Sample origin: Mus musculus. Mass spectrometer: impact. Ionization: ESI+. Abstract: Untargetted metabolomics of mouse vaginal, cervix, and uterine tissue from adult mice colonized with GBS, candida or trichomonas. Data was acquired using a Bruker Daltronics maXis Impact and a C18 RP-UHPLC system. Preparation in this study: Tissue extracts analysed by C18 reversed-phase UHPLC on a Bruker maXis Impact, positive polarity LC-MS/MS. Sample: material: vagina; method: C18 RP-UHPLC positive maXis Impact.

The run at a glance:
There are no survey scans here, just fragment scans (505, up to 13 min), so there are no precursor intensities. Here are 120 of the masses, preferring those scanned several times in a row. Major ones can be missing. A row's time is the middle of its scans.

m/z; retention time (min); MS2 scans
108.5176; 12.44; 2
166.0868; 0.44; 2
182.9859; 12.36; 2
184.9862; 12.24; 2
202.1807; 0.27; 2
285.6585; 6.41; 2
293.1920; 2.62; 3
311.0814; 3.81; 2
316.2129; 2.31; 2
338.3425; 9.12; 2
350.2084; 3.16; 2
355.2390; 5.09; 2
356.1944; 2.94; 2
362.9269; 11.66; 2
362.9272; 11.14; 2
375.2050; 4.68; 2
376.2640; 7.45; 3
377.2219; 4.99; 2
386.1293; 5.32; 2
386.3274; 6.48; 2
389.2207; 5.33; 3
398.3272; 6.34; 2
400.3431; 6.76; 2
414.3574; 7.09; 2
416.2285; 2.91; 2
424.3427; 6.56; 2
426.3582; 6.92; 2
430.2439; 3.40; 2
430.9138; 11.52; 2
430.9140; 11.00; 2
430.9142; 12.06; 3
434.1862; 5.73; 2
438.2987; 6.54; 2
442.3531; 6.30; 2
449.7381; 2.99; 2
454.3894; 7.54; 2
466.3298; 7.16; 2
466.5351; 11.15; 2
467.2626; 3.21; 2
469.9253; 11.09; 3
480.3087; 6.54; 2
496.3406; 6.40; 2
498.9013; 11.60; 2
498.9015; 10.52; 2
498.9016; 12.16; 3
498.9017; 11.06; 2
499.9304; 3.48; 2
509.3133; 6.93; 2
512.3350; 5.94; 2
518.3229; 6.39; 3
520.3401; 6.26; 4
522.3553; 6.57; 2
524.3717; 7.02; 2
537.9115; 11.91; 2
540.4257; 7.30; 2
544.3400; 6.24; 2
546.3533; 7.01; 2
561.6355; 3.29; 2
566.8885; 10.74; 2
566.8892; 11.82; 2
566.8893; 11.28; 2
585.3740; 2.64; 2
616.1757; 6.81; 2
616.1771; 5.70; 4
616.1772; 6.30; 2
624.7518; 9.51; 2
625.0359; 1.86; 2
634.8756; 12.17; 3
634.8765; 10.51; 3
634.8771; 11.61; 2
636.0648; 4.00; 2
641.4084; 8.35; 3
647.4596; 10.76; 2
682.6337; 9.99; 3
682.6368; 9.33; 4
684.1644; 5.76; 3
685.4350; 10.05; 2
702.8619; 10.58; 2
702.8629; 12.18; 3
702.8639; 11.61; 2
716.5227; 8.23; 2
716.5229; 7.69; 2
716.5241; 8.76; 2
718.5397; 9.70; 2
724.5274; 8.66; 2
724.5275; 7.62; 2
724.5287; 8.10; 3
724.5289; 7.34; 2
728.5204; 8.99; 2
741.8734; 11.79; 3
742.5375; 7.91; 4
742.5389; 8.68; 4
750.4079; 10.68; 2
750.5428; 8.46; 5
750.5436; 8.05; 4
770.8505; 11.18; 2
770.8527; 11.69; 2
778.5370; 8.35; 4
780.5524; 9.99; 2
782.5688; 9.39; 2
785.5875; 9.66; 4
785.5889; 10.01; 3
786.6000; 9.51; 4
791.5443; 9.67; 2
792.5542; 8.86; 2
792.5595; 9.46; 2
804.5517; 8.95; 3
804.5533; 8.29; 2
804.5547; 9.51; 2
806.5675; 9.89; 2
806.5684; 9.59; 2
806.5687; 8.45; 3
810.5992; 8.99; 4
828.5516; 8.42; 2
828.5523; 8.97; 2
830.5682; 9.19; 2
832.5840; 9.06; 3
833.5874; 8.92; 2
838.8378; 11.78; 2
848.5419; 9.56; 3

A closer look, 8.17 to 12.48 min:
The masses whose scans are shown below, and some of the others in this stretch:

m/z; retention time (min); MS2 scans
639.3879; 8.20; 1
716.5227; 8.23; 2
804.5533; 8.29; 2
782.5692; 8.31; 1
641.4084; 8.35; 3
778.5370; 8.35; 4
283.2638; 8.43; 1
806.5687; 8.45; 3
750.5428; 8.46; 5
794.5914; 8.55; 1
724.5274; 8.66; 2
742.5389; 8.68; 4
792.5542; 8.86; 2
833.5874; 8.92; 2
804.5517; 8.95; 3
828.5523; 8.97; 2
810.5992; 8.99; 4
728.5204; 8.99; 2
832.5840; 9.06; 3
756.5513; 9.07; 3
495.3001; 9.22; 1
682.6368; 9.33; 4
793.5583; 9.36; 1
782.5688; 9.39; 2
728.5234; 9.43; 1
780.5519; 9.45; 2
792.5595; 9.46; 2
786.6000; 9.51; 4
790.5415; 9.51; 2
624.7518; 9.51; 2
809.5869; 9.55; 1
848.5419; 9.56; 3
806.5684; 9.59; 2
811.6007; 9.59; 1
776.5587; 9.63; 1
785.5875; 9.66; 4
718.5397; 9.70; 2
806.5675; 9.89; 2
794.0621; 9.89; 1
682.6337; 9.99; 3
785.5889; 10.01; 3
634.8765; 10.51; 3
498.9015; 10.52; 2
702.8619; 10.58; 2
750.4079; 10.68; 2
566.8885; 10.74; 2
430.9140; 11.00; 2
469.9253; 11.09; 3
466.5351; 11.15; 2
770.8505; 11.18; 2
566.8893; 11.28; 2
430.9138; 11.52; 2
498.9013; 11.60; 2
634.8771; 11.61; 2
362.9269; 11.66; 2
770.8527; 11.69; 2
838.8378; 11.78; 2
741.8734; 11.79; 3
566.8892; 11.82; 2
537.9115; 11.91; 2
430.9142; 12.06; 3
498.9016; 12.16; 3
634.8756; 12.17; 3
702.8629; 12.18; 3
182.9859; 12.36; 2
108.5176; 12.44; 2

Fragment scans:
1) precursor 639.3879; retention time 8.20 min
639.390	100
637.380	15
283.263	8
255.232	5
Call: Tentative composition C36H56NaO8+.

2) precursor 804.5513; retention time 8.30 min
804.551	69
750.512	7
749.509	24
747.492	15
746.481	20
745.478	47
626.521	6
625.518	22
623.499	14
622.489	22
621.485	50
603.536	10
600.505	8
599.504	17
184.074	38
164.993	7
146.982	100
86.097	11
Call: A weak lead: PC 36:4, C44H80NO8P, [M+Na]+. Estimated probability 0.59.
Peaks: 86.097 = C5H12N+; 146.982 = C2H5NaO4P+; 164.993 = C2H7NaO5P+; 745.478 = C41H71NaO8P+ (C3H9N lost); 749.509 = C41H75NaO8P+ (C3H5N lost); 804.551 = precursor

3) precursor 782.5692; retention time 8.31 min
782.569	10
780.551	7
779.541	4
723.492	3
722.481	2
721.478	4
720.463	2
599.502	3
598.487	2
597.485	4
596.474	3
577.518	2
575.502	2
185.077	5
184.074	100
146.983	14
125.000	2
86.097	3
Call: Comes out with scan 2, and the two masses fit one molecule, C44H80NO8P, as [M+Na]+ there and [M+H]+ here. Going by this scan only: The ion is C42H82NNaO8P+. Estimated probability 0.96. Class: Glycerophospholipids. This scan alone may not settle the call.
Peaks: 146.983 = C2H5NaO4P+; 782.569 = precursor

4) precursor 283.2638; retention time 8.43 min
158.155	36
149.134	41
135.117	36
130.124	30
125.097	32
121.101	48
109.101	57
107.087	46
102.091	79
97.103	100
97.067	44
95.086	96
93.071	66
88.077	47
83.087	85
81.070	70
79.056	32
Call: The ion is C18H35O2+. This scan alone may not settle the call. Estimated probability 0.97.
Peaks: 79.056 = C6H7+; 81.070 = C6H9+; 83.087 = C6H11+; 93.071 = C7H9+; 95.086 = C7H11+ (C11H24O2 lost); 97.103 = C7H13+ (C11H22O2 lost); 109.101 = C8H13+ (C10H22O2 lost); 121.101 = C9H13+; 125.097 = C8H13O+ (C10H22O lost); 135.117 = C10H15+

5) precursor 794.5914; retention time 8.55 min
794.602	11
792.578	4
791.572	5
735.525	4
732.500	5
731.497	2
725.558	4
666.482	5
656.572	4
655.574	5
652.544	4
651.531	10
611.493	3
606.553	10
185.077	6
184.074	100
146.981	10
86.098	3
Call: A weak lead: PC 34:0;O2, C42H84NO10P, [M+H]+. Estimated probability 0.59.
Peaks: 184.074 = C5H15NO4P+; 794.602 = precursor

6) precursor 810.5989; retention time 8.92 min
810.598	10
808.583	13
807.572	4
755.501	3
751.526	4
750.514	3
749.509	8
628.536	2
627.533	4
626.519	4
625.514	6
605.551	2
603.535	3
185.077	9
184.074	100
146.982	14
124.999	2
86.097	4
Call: Likely formula C46H84NO8P ([M+H]+, ion C46H85NO8P+). This scan alone may not settle the call. Estimated probability 0.90.
Peaks: 184.074 = C5H15NO4P+; 810.598 = precursor

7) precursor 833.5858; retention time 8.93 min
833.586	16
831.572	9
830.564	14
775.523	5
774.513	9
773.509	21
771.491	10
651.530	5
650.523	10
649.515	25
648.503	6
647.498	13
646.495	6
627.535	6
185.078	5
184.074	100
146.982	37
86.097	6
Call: Probably PC 40:7, C48H82NO8P, as [M+H]+. What was isolated is the M+1 isotope of that ion. Estimated probability 0.82.

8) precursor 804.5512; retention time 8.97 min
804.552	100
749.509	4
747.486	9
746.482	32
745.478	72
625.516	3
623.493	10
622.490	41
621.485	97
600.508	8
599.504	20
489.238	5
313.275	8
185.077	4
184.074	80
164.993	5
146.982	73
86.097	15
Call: A weak lead: PC 36:4, C44H80NO8P, [M+Na]+. Estimated probability 0.61.
Peaks: 86.097 = C5H12N+; 146.982 = C2H5NaO4P+; 164.993 = C2H7NaO5P+; 313.275 = C19H37O3+; 489.238 = C25H39NaO6P+; 745.478 = C41H71NaO8P+ (C3H9N lost); 749.509 = C41H75NaO8P+ (C3H5N lost); 804.552 = precursor

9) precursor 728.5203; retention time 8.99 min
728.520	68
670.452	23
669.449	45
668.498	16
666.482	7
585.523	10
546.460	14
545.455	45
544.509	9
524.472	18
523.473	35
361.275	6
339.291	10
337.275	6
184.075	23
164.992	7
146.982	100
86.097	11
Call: Likely formula C38H76NO8P ([M+Na]+, ion C38H76NNaO8P+). Estimated probability 0.71. Class: Glycerophospholipids.
Peaks: 86.097 = C5H12N+; 146.982 = C2H5NaO4P+; 337.275 = C21H37O3+; 339.291 = C21H39O3+; 361.275 = C23H37O3+; 545.455 = C33H62NaO4+ (C5H14NO4P lost); 585.523 = C37H70NaO3+ (CH6NO5P lost); 669.449 = C35H67NaO8P+ (C3H9N lost); 728.520 = precursor

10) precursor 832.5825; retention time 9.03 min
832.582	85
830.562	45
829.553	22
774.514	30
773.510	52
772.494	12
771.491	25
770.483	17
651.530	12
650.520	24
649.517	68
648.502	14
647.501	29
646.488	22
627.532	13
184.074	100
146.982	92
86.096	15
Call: Appears at about the same time as scan 6, and together they fit one molecule, C46H84NO8P, as [M+H]+ there and [M+Na]+ here. So this ion is probably C46H84NNaO8P+.
Peaks: 86.096 = C5H12N+; 146.982 = C2H5NaO4P+; 773.510 = C43H75NaO8P+ (C3H9N lost); 832.582 = precursor

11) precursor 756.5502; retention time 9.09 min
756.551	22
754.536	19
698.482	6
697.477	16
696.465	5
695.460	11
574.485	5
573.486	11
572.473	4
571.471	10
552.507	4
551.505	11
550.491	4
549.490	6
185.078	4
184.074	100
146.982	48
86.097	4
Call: Likely formula C42H78NO8P ([M+H]+, ion C42H79NO8P+). This scan alone may not settle the call. Estimated probability 0.85.
Peaks: 86.097 = C5H12N+; 184.074 = C5H15NO4P+; 549.490 = C35H65O4+; 551.505 = C35H67O4+; 574.485 = C36H64NO4+ (C6H15O4P lost); 756.551 = precursor

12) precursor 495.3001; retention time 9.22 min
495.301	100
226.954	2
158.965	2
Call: The ion is C29H45NaO3P+. Another ion of the same compound would help confirm this.

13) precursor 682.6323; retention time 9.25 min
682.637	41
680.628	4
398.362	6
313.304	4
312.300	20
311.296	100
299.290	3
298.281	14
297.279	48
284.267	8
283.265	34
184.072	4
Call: Tentative composition C42H84NO5+. Estimated probability 0.64.
Peaks: 283.265 = C18H35O2+; 297.279 = C19H37O2+; 311.296 = C20H39O2+; 682.637 = precursor

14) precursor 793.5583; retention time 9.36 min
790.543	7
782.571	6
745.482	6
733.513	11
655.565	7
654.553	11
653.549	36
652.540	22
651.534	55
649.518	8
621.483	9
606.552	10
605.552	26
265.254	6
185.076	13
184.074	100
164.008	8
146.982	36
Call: The ion is C45H79NO8P+. What was isolated is the M+1 isotope of that ion.

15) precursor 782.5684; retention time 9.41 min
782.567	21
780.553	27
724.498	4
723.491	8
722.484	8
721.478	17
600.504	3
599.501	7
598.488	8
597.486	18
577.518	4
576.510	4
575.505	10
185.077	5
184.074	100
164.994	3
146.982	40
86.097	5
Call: Tentative composition C42H82NNaO8P+. Estimated probability 0.86. Class: Glycerophospholipids.
Peaks: 86.097 = C5H12N+; 146.982 = C2H5NaO4P+; 577.518 = C35H70NaO4+; 782.567 = precursor

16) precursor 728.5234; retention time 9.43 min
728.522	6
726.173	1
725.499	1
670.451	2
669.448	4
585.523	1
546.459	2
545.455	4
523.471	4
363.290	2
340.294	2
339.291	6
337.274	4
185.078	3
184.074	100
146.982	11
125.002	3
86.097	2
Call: Tentative composition C38H76NNaO8P+. Estimated probability 0.87.
Peaks: 146.982 = C2H5NaO4P+; 339.291 = C21H39O3+; 669.448 = C35H67NaO8P+ (C3H9N lost); 728.522 = precursor

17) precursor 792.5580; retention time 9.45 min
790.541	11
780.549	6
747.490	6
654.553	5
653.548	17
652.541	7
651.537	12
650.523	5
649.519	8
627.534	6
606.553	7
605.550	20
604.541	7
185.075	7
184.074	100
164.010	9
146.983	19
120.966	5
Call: Tentative composition C45H79NO8P+. Estimated probability 0.87.
Peaks: 184.074 = C5H15NO4P+; 605.550 = C39H73O4+ (C6H6NO4P lost); 627.534 = C41H71O4+ (C4H8NO4P lost); 651.537 = C43H71O4+ (C2H8NO4P lost)

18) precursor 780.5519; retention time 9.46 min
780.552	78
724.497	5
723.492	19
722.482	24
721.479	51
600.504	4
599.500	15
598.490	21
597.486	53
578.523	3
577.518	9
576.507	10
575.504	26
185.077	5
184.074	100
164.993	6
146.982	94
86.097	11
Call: Tentative composition C42H80NNaO8P+. Estimated probability 0.62.
Peaks: 86.097 = C5H12N+; 146.982 = C2H5NaO4P+; 164.993 = C2H7NaO5P+; 577.518 = C35H70NaO4+; 721.479 = C39H71NaO8P+ (C3H9N lost); 780.552 = precursor

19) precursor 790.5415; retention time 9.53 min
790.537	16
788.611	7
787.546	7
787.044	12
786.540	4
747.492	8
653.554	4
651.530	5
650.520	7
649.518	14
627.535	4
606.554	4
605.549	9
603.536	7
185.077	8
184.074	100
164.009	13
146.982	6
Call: Tentative composition C45H77NO8P+. This scan alone may not settle the call. Estimated probability 0.75.
Peaks: 184.074 = C5H15NO4P+; 603.536 = C39H71O4+ (C6H6NO4P lost); 627.535 = C41H71O4+ (C4H6NO4P lost); 650.520 = C42H68NO4+ (C3H9O4P lost); 653.554 = C43H73O4+ (C2H4NO4P lost); 790.537 = precursor

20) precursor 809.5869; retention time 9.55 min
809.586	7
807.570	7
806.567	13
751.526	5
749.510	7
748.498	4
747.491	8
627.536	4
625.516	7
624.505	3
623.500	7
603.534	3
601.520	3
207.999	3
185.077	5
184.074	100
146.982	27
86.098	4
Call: Tentative composition C45H82N2O8P+. Another ion of the same compound would help confirm this. Estimated probability 0.77.
Peaks: 86.098 = C5H12N+; 184.074 = C5H15NO4P+; 751.526 = C43H76O8P+ (C2H6N2 lost); 809.586 = precursor

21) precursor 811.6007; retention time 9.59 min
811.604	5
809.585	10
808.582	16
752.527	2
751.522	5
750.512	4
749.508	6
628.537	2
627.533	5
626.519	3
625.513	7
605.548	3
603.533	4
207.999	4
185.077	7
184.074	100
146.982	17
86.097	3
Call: Probably PC 38:4, C46H84NO8P, as [M+H]+. What was isolated is the M+1 isotope of that ion. Estimated probability 0.76.

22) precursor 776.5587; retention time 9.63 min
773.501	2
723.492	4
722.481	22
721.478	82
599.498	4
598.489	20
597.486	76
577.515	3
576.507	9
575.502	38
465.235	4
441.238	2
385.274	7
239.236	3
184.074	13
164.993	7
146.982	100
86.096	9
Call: Tentative composition C45H79NO7P+. Another ion of the same compound would help confirm this. Much of the strong signal is not assigned to this ion.

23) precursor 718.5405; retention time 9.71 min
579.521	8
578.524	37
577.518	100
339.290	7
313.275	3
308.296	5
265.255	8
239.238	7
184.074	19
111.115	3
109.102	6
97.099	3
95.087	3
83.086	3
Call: The ion is C39H77NO8P+.

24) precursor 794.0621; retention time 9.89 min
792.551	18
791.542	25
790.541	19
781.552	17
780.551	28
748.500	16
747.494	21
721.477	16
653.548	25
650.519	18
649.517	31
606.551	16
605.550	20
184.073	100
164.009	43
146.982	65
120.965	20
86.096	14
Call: Fragments with one fitting formula: 86.096 C5H12N+.

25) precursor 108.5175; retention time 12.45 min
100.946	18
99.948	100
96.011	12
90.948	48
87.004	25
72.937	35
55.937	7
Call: Likely inorganic or metal-containing ion. This scan alone may not settle the call. Estimated probability 0.76.

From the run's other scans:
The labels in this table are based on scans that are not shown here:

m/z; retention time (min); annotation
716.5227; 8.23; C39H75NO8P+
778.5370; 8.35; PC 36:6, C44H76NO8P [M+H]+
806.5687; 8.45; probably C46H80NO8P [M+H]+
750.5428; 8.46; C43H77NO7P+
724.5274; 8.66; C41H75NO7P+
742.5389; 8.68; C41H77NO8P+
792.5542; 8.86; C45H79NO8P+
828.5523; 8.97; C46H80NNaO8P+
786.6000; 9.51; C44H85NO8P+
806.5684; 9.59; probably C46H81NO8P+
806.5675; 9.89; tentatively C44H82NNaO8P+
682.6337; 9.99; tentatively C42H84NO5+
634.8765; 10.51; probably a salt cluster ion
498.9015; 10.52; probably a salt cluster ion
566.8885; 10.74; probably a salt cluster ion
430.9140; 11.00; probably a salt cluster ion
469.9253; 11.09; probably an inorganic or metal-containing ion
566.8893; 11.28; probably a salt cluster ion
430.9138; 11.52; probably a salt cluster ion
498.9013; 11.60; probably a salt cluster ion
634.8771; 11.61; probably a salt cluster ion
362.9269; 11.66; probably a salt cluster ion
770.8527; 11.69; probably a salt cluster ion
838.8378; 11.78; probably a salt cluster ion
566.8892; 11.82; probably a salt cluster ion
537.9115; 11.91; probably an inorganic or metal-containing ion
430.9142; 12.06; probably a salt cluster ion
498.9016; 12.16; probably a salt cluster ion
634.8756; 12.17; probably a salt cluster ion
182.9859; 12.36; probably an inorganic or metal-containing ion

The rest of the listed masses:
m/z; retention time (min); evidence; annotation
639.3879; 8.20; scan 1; tentatively C36H56NaO8+
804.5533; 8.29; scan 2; tentatively PC 36:4, C44H80NO8P [M+Na]+
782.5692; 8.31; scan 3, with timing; probably C42H82NNaO8P+, though it may just be [M+H]+ of the molecule that gives 804.5533 (tentatively PC 36:4)
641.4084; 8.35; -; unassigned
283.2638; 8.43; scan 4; probably C18H35O2+
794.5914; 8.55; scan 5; tentatively PC 34:0;O2, C42H84NO10P [M+H]+
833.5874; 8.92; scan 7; perhaps an isotope peak of C48H83NO8P+
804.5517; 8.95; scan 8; tentatively PC 36:4, C44H80NO8P [M+Na]+
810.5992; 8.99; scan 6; probably C46H84NO8P [M+H]+
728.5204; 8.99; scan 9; probably C38H76NO8P [M+Na]+
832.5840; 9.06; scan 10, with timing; probably [M+Na]+ of the molecule that gives 810.5992 (C46H84NO8P)
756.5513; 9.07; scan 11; probably C42H78NO8P [M+H]+
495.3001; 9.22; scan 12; probably C29H45NaO3P+
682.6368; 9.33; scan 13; tentatively C42H84NO5+
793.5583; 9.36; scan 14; perhaps an isotope peak of C45H79NO8P+
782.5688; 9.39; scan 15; tentatively C42H82NNaO8P+
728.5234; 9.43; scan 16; tentatively C38H76NNaO8P+
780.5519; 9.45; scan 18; tentatively C42H80NNaO8P+
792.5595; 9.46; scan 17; tentatively C45H79NO8P+
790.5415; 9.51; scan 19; tentatively C45H77NO8P+
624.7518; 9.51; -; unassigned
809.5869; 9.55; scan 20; tentatively C45H82N2O8P+
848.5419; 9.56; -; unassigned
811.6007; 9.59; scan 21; perhaps an isotope peak of C46H85NO8P+
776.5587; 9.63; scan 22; tentatively C45H79NO7P+ (the spectrum may be mixed)
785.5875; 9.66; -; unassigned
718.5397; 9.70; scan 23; probably C39H77NO8P+
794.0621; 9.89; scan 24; unassigned
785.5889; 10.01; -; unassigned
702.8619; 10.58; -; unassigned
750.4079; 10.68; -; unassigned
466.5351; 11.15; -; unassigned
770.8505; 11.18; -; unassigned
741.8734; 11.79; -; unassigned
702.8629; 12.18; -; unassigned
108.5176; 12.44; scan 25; probably an inorganic or metal-containing ion

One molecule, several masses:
- At 8.99 min, 2 masses probably come from one molecule, C46H84NO8P: 810.5992 [M+H]+ and 832.5840 [M+Na]+.